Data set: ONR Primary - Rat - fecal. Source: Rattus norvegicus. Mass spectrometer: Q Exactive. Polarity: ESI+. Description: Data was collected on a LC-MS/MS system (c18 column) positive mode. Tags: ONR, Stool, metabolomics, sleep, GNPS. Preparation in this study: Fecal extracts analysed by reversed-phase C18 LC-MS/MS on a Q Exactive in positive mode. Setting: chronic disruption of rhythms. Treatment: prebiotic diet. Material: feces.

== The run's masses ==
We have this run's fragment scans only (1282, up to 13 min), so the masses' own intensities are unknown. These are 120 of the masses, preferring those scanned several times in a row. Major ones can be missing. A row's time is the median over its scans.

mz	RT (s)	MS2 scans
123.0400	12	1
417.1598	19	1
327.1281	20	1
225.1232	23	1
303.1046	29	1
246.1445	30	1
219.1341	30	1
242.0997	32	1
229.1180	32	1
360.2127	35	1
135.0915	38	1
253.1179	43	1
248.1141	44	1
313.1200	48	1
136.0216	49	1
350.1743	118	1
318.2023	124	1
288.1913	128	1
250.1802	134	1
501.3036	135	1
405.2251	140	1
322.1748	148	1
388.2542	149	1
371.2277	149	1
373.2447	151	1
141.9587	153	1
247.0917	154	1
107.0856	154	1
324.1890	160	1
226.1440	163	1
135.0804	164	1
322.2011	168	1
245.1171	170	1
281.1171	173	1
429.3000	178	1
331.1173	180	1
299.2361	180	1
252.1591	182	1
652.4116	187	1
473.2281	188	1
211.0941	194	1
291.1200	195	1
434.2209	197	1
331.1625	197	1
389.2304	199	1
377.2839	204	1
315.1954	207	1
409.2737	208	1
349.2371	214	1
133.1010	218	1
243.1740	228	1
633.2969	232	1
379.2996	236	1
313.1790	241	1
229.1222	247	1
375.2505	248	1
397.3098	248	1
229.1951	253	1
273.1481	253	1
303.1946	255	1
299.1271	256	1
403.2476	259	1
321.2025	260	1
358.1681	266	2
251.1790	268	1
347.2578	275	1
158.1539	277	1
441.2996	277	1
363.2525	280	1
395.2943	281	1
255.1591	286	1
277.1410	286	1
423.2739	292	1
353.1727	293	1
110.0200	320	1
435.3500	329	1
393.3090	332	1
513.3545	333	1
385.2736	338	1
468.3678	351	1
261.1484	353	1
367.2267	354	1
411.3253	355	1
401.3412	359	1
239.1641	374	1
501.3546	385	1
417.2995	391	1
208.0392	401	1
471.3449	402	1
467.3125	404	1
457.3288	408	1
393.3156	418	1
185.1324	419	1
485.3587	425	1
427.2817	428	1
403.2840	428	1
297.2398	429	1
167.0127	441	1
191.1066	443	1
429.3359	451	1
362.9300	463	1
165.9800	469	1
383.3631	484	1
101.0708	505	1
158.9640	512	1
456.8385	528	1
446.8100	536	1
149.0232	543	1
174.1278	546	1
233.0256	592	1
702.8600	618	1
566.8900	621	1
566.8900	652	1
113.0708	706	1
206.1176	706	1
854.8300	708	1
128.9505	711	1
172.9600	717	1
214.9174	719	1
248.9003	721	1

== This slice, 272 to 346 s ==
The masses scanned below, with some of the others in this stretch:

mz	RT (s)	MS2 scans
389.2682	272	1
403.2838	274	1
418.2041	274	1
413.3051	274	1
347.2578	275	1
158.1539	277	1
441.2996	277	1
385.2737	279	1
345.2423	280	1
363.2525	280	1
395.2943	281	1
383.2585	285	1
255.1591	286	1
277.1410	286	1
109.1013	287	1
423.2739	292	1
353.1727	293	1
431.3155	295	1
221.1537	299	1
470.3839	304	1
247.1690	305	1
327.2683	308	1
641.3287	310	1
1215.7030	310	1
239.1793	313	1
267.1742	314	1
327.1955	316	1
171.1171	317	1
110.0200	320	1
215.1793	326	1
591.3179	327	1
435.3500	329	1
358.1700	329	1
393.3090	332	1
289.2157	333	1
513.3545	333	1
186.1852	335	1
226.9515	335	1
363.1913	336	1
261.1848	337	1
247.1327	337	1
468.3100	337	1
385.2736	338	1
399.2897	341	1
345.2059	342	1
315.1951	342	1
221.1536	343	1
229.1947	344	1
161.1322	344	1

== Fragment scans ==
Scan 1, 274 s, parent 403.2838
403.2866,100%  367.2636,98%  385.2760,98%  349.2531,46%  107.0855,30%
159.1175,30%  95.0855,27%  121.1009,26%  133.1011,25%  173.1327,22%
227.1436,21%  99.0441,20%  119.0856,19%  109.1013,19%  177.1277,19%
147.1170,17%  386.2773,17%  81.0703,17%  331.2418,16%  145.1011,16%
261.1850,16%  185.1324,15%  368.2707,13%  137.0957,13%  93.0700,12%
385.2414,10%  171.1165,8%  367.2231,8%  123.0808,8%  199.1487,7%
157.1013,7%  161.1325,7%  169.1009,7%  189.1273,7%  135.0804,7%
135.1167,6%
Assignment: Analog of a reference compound (CC(CCC(=O)O)C1CCC2C3C(=O)CC4CC(=O)CCC4(C)C3CCC12C); mass difference +14.0157, +CH2. 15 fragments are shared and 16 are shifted. That gives C25H38O4 ([M+H]+). The link is tentative.
Annotated peaks: 403.2866 C25H39O4+ precursor | 385.2760 C25H37O3+ (loss of H2O) | 367.2636 C25H35O2+ (loss of 2 H2O) | 349.2531 C25H33O+ (loss of 3 H2O) | 331.2418 C25H31+ | 227.1436 C16H19O+ | 199.1487 C15H19+ | 189.1273 C13H17O+ | 185.1324 C14H17+ | 177.1277 C12H17O+ | 173.1327 C13H17+ | 171.1165 C13H15+ | 169.1009 C13H13+ | 161.1325 C12H17+ | 159.1175 C12H15+ | 157.1013 C12H13+ | 147.1170 C11H15+ | 145.1011 C11H13+ | 137.0957 C9H13O+ | 135.1167 C10H15+ | 133.1011 C10H13+ | 123.0808 C8H11O+ | 121.1009 C9H13+ | 119.0856 C9H11+ | 109.1013 C8H13+ | 107.0855 C8H11+ | 95.0855 C7H11+ | 93.0700 C7H9+ | 81.0703 C6H9+

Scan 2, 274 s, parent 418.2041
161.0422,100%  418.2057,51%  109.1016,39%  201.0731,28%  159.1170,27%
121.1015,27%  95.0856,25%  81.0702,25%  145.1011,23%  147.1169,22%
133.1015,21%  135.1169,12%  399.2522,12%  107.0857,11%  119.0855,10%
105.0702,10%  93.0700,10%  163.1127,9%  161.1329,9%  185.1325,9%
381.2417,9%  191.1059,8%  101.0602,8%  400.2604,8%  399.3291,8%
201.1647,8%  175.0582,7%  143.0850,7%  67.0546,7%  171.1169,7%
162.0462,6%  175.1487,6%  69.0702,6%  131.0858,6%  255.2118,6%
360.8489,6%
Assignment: Ion formula C23H32NO4S+; adduct and structure open. Confidence 0.92.
Annotated peaks: 418.2057 C23H32NO4S+ precursor | 255.2118 C19H27+ | 201.1647 C15H21+ | 201.0731 C13H13S+ | 191.1059 C12H15O2+ | 185.1325 C14H17+ | 175.1487 C13H19+ | 175.0582 C11H11S+ | 171.1169 C13H15+ | 163.1127 C11H15O+ | 161.1329 C12H17+ | 161.0422 C10H9S+ | 159.1170 C12H15+ | 147.1169 C11H15+ | 145.1011 C11H13+ | 143.0850 C11H11+ | 135.1169 C10H15+ | 133.1015 C10H13+ | 131.0858 C10H11+ | 121.1015 C9H13+ | 119.0855 C9H11+ | 109.1016 C8H13+ | 107.0857 C8H11+ | 105.0702 C8H9+ | 101.0602 C5H9O2+ | 95.0856 C7H11+ | 93.0700 C7H9+ | 81.0702 C6H9+ | 69.0702 C5H9+ | 67.0546 C5H7+

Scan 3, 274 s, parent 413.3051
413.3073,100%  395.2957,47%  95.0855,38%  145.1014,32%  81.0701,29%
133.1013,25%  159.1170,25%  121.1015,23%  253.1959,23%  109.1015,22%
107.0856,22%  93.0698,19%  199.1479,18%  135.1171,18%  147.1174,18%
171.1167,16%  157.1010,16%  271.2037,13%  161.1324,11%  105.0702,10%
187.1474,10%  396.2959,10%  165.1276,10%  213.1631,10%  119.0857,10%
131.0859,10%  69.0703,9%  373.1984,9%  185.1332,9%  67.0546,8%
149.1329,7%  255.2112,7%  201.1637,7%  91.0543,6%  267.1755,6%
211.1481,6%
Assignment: Level 3: related to the [M+H-H2O]+ ion of diosgenin, CC1CCC2(OC1)OC1CC3C4CC=C5CC(O)CCC5(C)C4CCC3(C)C1C2C, with +O (+15.9949 Da). (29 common, 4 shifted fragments) Ion formula C27H41O3+. The formula is firmer than the structure.
Annotated peaks: 413.3073 C27H41O3+ precursor | 395.2957 C27H39O2+ (loss of H2O) | 253.1959 C19H25+ | 213.1631 C16H21+ | 211.1481 C16H19+ | 201.1637 C15H21+ | 199.1479 C15H19+ | 187.1474 C14H19+ | 185.1332 C14H17+ | 171.1167 C13H15+ | 165.1276 C11H17O+ | 161.1324 C12H17+ | 159.1170 C12H15+ | 157.1010 C12H13+ | 149.1329 C11H17+ | 147.1174 C11H15+ | 145.1014 C11H13+ | 135.1171 C10H15+ | 133.1013 C10H13+ | 131.0859 C10H11+ | 121.1015 C9H13+ | 119.0857 C9H11+ | 109.1015 C8H13+ | 107.0856 C8H11+ | 105.0702 C8H9+ | 95.0855 C7H11+ | 93.0698 C7H9+ | 91.0543 C7H7+ | 81.0701 C6H9+

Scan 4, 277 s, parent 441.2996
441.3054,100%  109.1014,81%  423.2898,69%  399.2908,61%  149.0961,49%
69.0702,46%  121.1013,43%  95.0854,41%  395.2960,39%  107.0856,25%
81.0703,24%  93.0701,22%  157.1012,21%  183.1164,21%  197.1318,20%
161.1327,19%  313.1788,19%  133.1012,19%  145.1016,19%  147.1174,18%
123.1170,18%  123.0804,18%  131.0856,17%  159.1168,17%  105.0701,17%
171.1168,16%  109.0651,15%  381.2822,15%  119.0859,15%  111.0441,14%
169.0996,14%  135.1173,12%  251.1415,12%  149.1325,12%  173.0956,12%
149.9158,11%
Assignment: Ion formula C28H41O4+; adduct and structure open. Confidence 0.96.
Annotated peaks: 441.3054 C28H41O4+ precursor | 423.2898 C28H39O3+ (loss of H2O) | 399.2908 C26H39O3+ (loss of C2H2O) | 395.2960 C27H39O2+ (loss of CH2O2) | 313.1788 C20H25O3+ | 197.1318 C15H17+ | 183.1164 C14H15+ | 173.0956 C12H13O+ | 171.1168 C13H15+ | 161.1327 C12H17+ | 159.1168 C12H15+ | 157.1012 C12H13+ | 149.1325 C11H17+ | 149.0961 C10H13O+ | 147.1174 C11H15+ | 145.1016 C11H13+ | 135.1173 C10H15+ | 133.1012 C10H13+ | 131.0856 C10H11+ | 123.1170 C9H15+ | 123.0804 C8H11O+ | 121.1013 C9H13+ | 119.0859 C9H11+ | 111.0441 C6H7O2+ | 109.1014 C8H13+ | 109.0651 C7H9O+ | 107.0856 C8H11+ | 105.0701 C8H9+ | 95.0854 C7H11+ | 93.0701 C7H9+ | 81.0703 C6H9+ | 69.0702 C5H9+

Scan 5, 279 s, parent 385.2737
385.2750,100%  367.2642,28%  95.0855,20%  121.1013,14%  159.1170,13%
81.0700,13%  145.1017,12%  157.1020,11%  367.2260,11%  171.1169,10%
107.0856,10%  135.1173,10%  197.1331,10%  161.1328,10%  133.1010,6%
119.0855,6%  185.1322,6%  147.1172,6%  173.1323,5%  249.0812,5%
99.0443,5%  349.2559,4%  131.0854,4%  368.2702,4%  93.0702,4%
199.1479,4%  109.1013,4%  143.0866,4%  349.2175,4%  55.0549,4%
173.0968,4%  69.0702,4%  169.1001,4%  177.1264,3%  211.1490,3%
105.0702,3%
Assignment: Level 3: related to the [M+H]+ ion of 9-acetyl-17-hydroxy-10,14-dimethyl-20-oxahexacyclo[11.9.0.0<2,10>.0<4,9>.0<14, 19>.0<19,21>]docosane, CC(=O)C12CCCCC1CC1C3CC4OC45CC(O)CCC5(C)C3CCC12C, with -H2 (-2.0157 Da). 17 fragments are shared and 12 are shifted. Likely C25H36O3, observed as [M+H]+. The formula is firmer than the structure.
Annotated peaks: 385.2750 C25H37O3+ precursor | 367.2642 C25H35O2+ (loss of H2O) | 211.1490 C16H19+ | 199.1479 C15H19+ | 197.1331 C15H17+ | 185.1322 C14H17+ | 173.1323 C13H17+ | 173.0968 C12H13O+ | 171.1169 C13H15+ | 161.1328 C12H17+ | 159.1170 C12H15+ | 157.1020 C12H13+ | 147.1172 C11H15+ | 145.1017 C11H13+ | 143.0866 C11H11+ | 135.1173 C10H15+ | 133.1010 C10H13+ | 131.0854 C10H11+ | 121.1013 C9H13+ | 119.0855 C9H11+ | 109.1013 C8H13+ | 107.0856 C8H11+ | 105.0702 C8H9+ | 95.0855 C7H11+ | 93.0702 C7H9+ | 81.0700 C6H9+

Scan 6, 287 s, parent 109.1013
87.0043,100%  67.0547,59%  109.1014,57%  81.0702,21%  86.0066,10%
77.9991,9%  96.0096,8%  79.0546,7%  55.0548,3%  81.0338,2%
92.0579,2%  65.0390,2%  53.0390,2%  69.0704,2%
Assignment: Ion formula C8H13+; adduct and structure open.

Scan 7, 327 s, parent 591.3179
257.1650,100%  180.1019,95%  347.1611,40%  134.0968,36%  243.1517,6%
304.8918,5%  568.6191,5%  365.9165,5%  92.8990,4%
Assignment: C33H43N4O6+; most likely C33H42N4O6 as [M+H]+. No structure assigned. Confidence 0.94.
Annotated peaks: 347.1611 C18H23N2O5+ | 257.1650 C16H21N2O+ | 180.1019 C10H14NO2+ | 134.0968 C9H12N+

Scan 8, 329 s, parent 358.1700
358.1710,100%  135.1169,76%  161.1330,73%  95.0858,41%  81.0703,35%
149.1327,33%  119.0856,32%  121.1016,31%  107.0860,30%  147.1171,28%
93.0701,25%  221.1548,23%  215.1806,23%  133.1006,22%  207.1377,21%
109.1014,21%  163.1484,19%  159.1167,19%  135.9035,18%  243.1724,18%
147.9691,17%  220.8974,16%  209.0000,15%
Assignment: Small ions: 163.1484 C12H19+, 161.1330 C12H17+, 159.1167 C12H15+, 149.1327 C11H17+, 147.1171 C11H15+, 135.1169 C10H15+, 133.1006 C10H13+, 121.1016 C9H13+, 119.0856 C9H11+, 109.1014 C8H13+, 107.0860 C8H11+, 95.0858 C7H11+, 93.0701 C7H9+, 81.0703 C6H9+.

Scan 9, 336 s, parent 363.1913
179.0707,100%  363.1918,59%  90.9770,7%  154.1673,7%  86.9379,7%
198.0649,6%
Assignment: Tentative composition C19H27N2O5+. Confidence 0.83.
Candidates for C19H26N2O5 [M+H]+, with the chance of each: 0.11 COc1ccc(C(=O)N2CCN(C(=O)C3CCCO3)CC2)c(OC)c1C | 0.05 COc1cc(C(=O)N2CCN(C(=O)C3CCCO3)CC2)c(OC)cc1C | 0.84 not listed
Annotated peaks: 363.1918 C19H27N2O5+ precursor | 179.0707 C10H11O3+

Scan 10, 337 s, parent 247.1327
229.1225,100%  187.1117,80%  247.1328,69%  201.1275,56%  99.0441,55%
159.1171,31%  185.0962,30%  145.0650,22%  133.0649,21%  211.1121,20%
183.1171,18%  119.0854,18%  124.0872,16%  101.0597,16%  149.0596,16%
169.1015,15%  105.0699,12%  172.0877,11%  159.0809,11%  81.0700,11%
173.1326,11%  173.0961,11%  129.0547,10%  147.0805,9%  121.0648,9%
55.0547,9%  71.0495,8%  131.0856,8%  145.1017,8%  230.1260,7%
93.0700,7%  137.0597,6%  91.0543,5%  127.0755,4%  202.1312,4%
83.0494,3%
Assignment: Ion formula C15H19O3+; adduct and structure open. Confidence 1.00.
Annotated peaks: 247.1328 C15H19O3+ precursor | 229.1225 C15H17O2+ (loss of H2O) | 211.1121 C15H15O+ (loss of 2 H2O) | 201.1275 C14H17O+ (loss of CH2O2) | 187.1117 C13H15O+ (loss of C2H4O2) | 185.0962 C13H13O+ (loss of C2H6O2) | 183.1171 C14H15+ (loss of CH2O2 + H2O) | 173.1326 C13H17+ (loss of C2H2O3) | 173.0961 C12H13O+ (loss of C3H6O2) | 172.0877 C12H12O+• | 169.1015 C13H13+ (loss of C2H6O3) | 159.1171 C12H15+ (loss of C3H4O3) | 159.0809 C11H11O+ (loss of C4H8O2) | 149.0596 C9H9O2+ (loss of C6H10O) | 147.0805 C10H11O+ | 145.1017 C11H13+ | 145.0650 C10H9O+ | 137.0597 C8H9O2+ | 133.0649 C9H9O+ | 131.0856 C10H11+ | 129.0547 C6H9O3+ | 121.0648 C8H9O+ | 119.0854 C9H11+ | 105.0699 C8H9+ | 101.0597 C5H9O2+ | 99.0441 C5H7O2+ | 93.0700 C7H9+ | 91.0543 C7H7+ | 81.0700 C6H9+ | 71.0495 C4H7O+ | 55.0547 C4H7+

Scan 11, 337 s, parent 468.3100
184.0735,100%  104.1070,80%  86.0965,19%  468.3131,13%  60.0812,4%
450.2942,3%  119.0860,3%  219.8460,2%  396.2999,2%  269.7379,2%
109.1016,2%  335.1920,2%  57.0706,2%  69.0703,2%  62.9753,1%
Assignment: Lipid: LPC 14:0 (C22H46NO7P, [M+H]+).
Annotated peaks: 468.3131 C22H47NO7P+ precursor | 184.0735 C5H15NO4P+ | 104.1070 C5H14NO+ | 86.0965 C5H12N+

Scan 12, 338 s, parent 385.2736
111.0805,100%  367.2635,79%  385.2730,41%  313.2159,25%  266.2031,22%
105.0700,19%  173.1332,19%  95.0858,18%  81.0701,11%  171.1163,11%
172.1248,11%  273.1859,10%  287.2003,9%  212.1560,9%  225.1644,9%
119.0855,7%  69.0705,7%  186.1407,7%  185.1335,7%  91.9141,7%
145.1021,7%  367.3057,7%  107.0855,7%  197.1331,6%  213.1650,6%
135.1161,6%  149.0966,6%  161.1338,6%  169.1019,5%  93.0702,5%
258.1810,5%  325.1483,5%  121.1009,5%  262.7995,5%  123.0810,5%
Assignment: Ion formula C25H37O3+; adduct and structure open. Confidence 1.00.
Annotated peaks: 385.2730 C25H37O3+ precursor | 367.2635 C25H35O2+ (loss of H2O) | 313.2159 C21H29O2+ (loss of C4H8O) | 287.2003 C19H27O2+ (loss of C6H10O) | 273.1859 C18H25O2+ | 266.2031 C20H26+• | 225.1644 C17H21+ | 213.1650 C16H21+ | 197.1331 C15H17+ | 185.1335 C14H17+ | 173.1332 C13H17+ | 172.1248 C13H16+• | 171.1163 C13H15+ | 169.1019 C13H13+ | 149.0966 C10H13O+ | 145.1021 C11H13+ | 135.1161 C10H15+ | 123.0810 C8H11O+ | 121.1009 C9H13+ | 119.0855 C9H11+ | 111.0805 C7H11O+ | 107.0855 C8H11+ | 105.0700 C8H9+ | 95.0858 C7H11+ | 93.0702 C7H9+ | 81.0701 C6H9+ | 69.0705 C5H9+

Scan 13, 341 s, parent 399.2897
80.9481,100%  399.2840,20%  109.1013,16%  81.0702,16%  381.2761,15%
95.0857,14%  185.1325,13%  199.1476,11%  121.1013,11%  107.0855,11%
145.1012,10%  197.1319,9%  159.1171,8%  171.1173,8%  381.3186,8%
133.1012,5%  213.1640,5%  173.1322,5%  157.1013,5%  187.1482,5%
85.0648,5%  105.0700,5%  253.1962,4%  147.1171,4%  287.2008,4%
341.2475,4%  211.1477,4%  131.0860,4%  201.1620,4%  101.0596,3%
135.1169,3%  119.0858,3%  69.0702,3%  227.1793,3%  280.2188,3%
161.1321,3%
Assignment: Ion formula C26H39O3+; adduct and structure open.

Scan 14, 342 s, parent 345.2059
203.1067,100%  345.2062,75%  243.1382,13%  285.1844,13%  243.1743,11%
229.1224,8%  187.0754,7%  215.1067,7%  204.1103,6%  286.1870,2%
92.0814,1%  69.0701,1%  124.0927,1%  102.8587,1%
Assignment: C21H29O4+; most likely C21H28O4 as [M+H]+. No structure assigned. Confidence 0.99.
Candidates for C21H28O4 [M+H]+, with the chance of each: 0.13 COC(=O)C1(C)CCCC2(C)c3cc(O)c(C(C)C)cc3C(=O)CC12 | 0.10 COC(=O)C1(C)CCCC2(C)c3cc(OC)c(C(C)=O)cc3CCC12 | 0.05 COC(=O)C1(C)CCCC2(C)c3ccc(C(C)C)cc3OC(=O)CC12 | 0.72 not listed
Annotated peaks: 345.2062 C21H29O4+ precursor | 285.1844 C19H25O2+ (loss of C2H4O2) | 243.1743 C17H23O+ | 243.1382 C16H19O2+ | 229.1224 C15H17O2+ | 215.1067 C14H15O2+ | 203.1067 C13H15O2+ | 187.0754 C12H11O2+

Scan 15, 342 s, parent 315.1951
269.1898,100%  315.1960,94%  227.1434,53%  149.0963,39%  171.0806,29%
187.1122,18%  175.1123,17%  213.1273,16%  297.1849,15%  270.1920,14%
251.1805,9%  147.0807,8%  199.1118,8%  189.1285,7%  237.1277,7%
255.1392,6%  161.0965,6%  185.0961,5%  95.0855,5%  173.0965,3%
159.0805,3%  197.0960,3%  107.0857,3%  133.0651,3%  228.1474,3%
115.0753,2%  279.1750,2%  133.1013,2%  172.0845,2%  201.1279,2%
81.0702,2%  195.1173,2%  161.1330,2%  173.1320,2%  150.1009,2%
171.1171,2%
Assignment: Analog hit: 9-hydroxy-1,4a-dimethyl-7-propan-2-yl-2,3,4,9,10,10a-hexahydrophenanthrene-1-carboxylic acid | CC(C)c1ccc2c(c1)C(O)CC1C(C)(C(=O)O)CCCC21C | [M+H-H2O]+ | delta +15.9949 | +O. 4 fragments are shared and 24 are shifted. That gives C20H27O3+. Most simply an extra oxygen (hydroxylated or oxidized form), position undetermined. The scaffold is a hypothesis.
Annotated peaks: 315.1960 C20H27O3+ precursor | 297.1849 C20H25O2+ (loss of H2O) | 269.1898 C19H25O+ (loss of CH2O2) | 255.1392 C17H19O2+ (loss of C3H8O) | 237.1277 C17H17O+ | 227.1434 C16H19O+ (loss of C4H8O2) | 213.1273 C15H17O+ | 201.1279 C14H17O+ | 199.1118 C14H15O+ | 197.0960 C14H13O+ | 195.1173 C15H15+ | 189.1285 C13H17O+ | 187.1122 C13H15O+ | 185.0961 C13H13O+ | 175.1123 C12H15O+ | 173.1320 C13H17+ | 173.0965 C12H13O+ | 171.1171 C13H15+ | 171.0806 C12H11O+ | 161.0965 C11H13O+ | 159.0805 C11H11O+ | 149.0963 C10H13O+ | 147.0807 C10H11O+ | 133.1013 C10H13+ | 133.0651 C9H9O+ | 107.0857 C8H11+ | 95.0855 C7H11+

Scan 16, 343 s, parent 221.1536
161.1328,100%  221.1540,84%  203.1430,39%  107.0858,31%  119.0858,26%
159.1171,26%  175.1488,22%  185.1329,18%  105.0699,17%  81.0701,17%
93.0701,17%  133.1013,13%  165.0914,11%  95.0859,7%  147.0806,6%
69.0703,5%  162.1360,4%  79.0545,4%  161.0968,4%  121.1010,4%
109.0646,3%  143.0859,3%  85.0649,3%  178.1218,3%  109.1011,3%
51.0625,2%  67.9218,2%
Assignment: Ion formula C14H21O2+; adduct and structure open. Confidence 1.00.
Annotated peaks: 221.1540 C14H21O2+ precursor | 203.1430 C14H19O+ (loss of H2O) | 185.1329 C14H17+ (loss of 2 H2O) | 175.1488 C13H19+ (loss of CH2O2) | 165.0914 C10H13O2+ (loss of C4H8) | 161.1328 C12H17+ (loss of C2H4O2) | 159.1171 C12H15+ (loss of C2H6O2) | 147.0806 C10H11O+ (loss of C4H10O) | 133.1013 C10H13+ (loss of C4H8O2) | 119.0858 C9H11+ | 107.0858 C8H11+ | 105.0699 C8H9+ | 95.0859 C7H11+ | 93.0701 C7H9+ | 81.0701 C6H9+ | 69.0703 C5H9+

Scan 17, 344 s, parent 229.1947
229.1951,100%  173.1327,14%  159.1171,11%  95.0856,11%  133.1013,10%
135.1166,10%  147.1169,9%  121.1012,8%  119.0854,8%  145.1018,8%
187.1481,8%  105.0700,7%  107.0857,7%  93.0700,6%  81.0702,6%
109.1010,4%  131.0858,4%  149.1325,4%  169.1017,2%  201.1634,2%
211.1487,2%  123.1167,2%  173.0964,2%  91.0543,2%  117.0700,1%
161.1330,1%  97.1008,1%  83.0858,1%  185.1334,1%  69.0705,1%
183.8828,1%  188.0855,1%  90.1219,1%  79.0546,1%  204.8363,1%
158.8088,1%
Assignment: Ion formula C17H25+; adduct and structure open. Confidence 0.99.
Annotated peaks: 229.1951 C17H25+ precursor | 201.1634 C15H21+ (loss of C2H4) | 187.1481 C14H19+ (loss of C3H6) | 185.1334 C14H17+ (loss of C3H8) | 173.1327 C13H17+ (loss of C4H8) | 161.1330 C12H17+ (loss of C5H8) | 159.1171 C12H15+ (loss of C5H10) | 149.1325 C11H17+ (loss of C6H8) | 147.1169 C11H15+ (loss of C6H10) | 145.1018 C11H13+ (loss of C6H12) | 135.1166 C10H15+ (loss of C7H10) | 133.1013 C10H13+ (loss of C7H12) | 131.0858 C10H11+ (loss of C7H14) | 123.1167 C9H15+ | 121.1012 C9H13+ | 119.0854 C9H11+ | 117.0700 C9H9+ | 109.1010 C8H13+ | 107.0857 C8H11+ | 105.0700 C8H9+ | 97.1008 C7H13+ | 95.0856 C7H11+ | 93.0700 C7H9+ | 91.0543 C7H7+ | 83.0858 C6H11+ | 81.0702 C6H9+ | 79.0546 C6H7+ | 69.0705 C5H9+

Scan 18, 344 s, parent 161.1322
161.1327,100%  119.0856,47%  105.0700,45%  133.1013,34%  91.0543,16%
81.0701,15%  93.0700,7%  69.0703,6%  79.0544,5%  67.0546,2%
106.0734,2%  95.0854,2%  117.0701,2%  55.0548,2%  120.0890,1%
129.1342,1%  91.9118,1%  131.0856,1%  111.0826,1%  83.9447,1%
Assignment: Ion formula C12H17+; adduct and structure open. Confidence 0.99.
Annotated peaks: 161.1327 C12H17+ precursor | 133.1013 C10H13+ (loss of C2H4) | 119.0856 C9H11+ (loss of C3H6) | 117.0701 C9H9+ (loss of C3H8) | 105.0700 C8H9+ (loss of C4H8) | 95.0854 C7H11+ (loss of C5H6) | 93.0700 C7H9+ (loss of C5H8) | 91.0543 C7H7+ (loss of C5H10) | 81.0701 C6H9+ (loss of C6H8) | 79.0544 C6H7+ (loss of C6H10) | 69.0703 C5H9+ (loss of C7H8) | 67.0546 C5H7+ (loss of C7H10)

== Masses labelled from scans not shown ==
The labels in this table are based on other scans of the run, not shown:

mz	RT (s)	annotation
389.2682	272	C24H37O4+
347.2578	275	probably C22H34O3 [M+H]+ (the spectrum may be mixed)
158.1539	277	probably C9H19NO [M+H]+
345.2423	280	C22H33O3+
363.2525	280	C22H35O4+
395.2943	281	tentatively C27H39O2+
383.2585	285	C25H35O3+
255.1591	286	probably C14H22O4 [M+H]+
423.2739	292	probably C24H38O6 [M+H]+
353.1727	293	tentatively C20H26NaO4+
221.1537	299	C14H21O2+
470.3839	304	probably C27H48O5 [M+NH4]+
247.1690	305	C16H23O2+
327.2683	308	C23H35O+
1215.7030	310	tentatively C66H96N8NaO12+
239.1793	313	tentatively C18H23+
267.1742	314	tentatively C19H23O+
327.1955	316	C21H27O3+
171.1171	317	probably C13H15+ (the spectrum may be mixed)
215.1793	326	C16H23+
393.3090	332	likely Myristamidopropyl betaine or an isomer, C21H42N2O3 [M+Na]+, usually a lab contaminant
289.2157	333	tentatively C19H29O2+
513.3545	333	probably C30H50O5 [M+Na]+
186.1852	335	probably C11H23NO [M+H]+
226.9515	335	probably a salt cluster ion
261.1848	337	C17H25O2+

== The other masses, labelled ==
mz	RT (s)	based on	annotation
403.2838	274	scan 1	probably C25H38O4 [M+H]+
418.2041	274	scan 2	C23H32NO4S+
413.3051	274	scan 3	C27H41O3+
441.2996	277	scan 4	C28H41O4+
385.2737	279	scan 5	probably C25H36O3 [M+H]+
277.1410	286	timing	probably [M+Na]+ of the molecule that gives 255.1591 (C14H22O4)
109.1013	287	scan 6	probably C8H13+
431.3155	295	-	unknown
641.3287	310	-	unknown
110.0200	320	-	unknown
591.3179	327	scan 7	probably C33H42N4O6 [M+H]+
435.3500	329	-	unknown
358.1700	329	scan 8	unknown
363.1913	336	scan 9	tentatively C19H27N2O5+
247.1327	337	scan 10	C15H19O3+
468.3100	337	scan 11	LPC 14:0, C22H46NO7P [M+H]+
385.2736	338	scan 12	C25H37O3+
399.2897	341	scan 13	probably C26H39O3+
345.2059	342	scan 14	probably C21H28O4 [M+H]+
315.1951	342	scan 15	C20H27O3+
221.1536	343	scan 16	C14H21O2+
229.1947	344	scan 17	C17H25+
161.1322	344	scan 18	C12H17+

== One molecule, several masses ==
- At 286 s, 2 masses probably come from one molecule, C14H22O4: 255.1591 [M+H]+ and 277.1410 [M+Na]+.